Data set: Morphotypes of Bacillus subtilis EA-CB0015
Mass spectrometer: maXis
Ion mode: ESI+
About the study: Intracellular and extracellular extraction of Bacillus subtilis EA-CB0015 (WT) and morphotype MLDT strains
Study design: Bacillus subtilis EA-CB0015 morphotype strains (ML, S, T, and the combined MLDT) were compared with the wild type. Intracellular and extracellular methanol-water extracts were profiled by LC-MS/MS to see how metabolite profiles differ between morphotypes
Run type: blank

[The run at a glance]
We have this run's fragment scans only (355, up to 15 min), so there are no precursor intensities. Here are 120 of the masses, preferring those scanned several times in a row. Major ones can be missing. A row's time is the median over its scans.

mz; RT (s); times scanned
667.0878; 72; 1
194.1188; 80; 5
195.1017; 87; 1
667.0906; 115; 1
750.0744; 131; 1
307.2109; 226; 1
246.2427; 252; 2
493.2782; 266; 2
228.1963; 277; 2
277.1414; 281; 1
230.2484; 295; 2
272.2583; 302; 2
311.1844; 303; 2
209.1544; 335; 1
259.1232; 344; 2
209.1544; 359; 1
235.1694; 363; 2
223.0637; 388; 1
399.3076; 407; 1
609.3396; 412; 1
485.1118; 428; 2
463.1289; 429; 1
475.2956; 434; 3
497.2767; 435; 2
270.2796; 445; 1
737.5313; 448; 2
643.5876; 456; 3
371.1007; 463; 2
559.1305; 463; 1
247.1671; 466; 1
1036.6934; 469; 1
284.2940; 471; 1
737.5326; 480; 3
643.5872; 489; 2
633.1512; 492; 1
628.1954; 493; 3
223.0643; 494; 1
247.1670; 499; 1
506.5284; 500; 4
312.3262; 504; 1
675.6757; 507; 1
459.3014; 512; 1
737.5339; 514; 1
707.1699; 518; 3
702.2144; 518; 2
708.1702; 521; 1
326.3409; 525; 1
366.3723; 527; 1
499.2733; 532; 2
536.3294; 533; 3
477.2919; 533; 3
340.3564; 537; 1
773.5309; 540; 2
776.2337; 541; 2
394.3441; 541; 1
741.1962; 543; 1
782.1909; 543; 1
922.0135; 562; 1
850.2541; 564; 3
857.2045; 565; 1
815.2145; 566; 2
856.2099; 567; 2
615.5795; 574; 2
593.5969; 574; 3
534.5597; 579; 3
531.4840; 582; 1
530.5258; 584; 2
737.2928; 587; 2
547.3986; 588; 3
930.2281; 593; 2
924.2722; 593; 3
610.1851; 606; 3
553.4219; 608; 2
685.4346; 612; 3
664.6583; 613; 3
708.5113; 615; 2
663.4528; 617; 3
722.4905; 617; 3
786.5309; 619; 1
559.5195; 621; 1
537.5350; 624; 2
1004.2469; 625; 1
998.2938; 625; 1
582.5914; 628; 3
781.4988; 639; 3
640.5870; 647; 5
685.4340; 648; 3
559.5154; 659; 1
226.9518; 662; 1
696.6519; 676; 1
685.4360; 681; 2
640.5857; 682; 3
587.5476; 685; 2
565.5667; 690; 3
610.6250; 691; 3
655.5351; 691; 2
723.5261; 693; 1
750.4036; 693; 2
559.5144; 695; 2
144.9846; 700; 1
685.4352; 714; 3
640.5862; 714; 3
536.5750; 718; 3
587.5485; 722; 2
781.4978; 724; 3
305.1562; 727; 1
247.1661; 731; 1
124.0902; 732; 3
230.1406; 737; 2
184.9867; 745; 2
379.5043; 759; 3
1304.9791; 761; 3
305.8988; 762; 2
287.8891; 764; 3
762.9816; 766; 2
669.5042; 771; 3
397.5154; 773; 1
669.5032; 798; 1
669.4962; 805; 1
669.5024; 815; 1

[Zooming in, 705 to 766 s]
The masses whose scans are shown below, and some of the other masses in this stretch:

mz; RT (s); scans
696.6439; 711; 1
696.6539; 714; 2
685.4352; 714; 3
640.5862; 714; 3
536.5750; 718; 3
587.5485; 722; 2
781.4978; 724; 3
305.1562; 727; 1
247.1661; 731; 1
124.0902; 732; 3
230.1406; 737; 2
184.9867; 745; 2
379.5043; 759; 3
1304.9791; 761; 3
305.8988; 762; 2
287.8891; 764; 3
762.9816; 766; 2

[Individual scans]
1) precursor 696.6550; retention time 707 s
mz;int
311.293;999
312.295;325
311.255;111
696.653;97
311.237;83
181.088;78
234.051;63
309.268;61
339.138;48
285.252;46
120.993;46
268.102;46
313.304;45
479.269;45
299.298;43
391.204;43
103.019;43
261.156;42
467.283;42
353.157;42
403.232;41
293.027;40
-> Ion formula probably C43H86NO5+. A better scan would help confirm this. Confidence 0.78.
Chance of each structure for C43H86NO5 [M]+: 2-hydroxyethyl-methyl-bis(2-octadecanoyloxyethyl)azanium, CCCCCCCCCCCCCCCCCC(=O)OCC[N+](C)(CCO)CCOC(=O)CCCCCCCCCCCCCCCCC 0.13 | something else 0.87
Peaks: 299.298 = C19H39O2+ | 311.237 = C22H31O+ | 311.293 = C20H39O2+ | 696.653 = C43H86NO5+ precursor

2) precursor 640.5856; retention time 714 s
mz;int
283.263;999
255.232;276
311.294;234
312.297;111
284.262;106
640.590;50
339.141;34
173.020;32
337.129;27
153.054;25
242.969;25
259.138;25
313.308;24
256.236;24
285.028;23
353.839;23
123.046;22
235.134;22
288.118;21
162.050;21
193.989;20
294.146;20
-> Ion formula probably C39H78NO5+.
Peaks: 255.232 = C16H31O2+ | 283.263 = C18H35O2+ | 311.294 = C20H39O2+ | 640.590 = C39H78NO5+ precursor

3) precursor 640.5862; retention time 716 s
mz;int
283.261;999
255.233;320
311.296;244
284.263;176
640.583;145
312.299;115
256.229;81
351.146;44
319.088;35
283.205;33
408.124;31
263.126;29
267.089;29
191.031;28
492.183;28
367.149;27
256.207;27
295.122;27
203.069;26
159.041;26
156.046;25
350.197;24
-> Ion formula C39H78NO5+; adduct and structure open.

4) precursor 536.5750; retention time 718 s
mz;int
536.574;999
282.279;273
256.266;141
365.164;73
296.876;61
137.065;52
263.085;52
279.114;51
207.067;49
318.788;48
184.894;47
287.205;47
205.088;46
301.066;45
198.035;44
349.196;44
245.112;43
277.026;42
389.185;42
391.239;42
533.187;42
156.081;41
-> Formula candidates: C36H74NO+ 0.22.

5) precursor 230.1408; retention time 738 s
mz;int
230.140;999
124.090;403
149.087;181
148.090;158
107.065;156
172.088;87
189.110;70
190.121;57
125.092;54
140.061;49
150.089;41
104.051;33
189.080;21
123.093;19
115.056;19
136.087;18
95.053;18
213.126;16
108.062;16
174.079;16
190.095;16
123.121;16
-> Ion formula C12H16N5+; adduct and structure open. A better scan would help confirm this.

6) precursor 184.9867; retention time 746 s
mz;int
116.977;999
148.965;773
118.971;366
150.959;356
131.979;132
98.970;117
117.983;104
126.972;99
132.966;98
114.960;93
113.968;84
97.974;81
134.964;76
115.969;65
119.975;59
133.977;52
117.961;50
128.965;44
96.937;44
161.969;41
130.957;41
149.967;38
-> Likely inorganic or metal-containing ion. Confidence 0.80.

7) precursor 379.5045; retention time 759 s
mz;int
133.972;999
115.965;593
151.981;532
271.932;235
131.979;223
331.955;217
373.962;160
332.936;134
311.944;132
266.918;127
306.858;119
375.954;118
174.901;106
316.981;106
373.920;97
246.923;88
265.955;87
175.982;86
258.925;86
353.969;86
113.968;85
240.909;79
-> Likely inorganic or metal-containing ion. A better scan would help confirm this. Confidence 0.78.

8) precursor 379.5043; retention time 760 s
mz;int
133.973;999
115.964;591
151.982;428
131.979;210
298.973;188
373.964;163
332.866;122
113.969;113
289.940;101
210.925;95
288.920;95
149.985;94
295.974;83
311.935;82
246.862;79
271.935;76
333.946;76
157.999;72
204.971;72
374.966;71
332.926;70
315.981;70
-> Likely inorganic or metal-containing ion. A better scan would help confirm this. Confidence 0.78.

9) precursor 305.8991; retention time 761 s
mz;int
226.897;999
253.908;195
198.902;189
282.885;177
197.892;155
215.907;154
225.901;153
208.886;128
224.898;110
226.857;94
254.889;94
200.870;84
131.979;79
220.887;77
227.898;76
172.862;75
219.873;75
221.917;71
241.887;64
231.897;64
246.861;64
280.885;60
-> Likely inorganic or metal-containing ion. A better scan would help confirm this. Confidence 0.78.

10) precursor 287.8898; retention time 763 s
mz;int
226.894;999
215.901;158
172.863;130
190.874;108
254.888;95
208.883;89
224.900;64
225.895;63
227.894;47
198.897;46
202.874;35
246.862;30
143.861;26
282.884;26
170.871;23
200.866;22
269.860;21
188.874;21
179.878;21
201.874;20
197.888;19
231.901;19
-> Likely inorganic or metal-containing ion. Confidence 0.80.

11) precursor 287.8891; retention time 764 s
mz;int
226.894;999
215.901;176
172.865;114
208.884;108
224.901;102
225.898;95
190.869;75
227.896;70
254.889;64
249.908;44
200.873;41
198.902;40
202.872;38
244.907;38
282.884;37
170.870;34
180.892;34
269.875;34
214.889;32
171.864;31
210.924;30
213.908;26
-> Likely inorganic or metal-containing ion. Confidence 0.80.

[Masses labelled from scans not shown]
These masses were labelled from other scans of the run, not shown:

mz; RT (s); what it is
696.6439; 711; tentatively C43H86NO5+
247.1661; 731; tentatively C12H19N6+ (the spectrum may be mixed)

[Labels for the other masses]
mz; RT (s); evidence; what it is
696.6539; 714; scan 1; tentatively C43H86NO5+
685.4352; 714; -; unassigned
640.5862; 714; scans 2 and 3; tentatively C39H78NO5+
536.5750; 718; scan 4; unassigned
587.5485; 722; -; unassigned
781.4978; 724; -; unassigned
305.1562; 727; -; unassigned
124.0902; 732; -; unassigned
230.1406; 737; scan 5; probably C12H16N5+
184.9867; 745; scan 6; probably an inorganic or metal-containing ion
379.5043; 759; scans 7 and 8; probably an inorganic or metal-containing ion
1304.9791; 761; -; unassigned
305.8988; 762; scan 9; probably an inorganic or metal-containing ion
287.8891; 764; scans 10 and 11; probably an inorganic or metal-containing ion
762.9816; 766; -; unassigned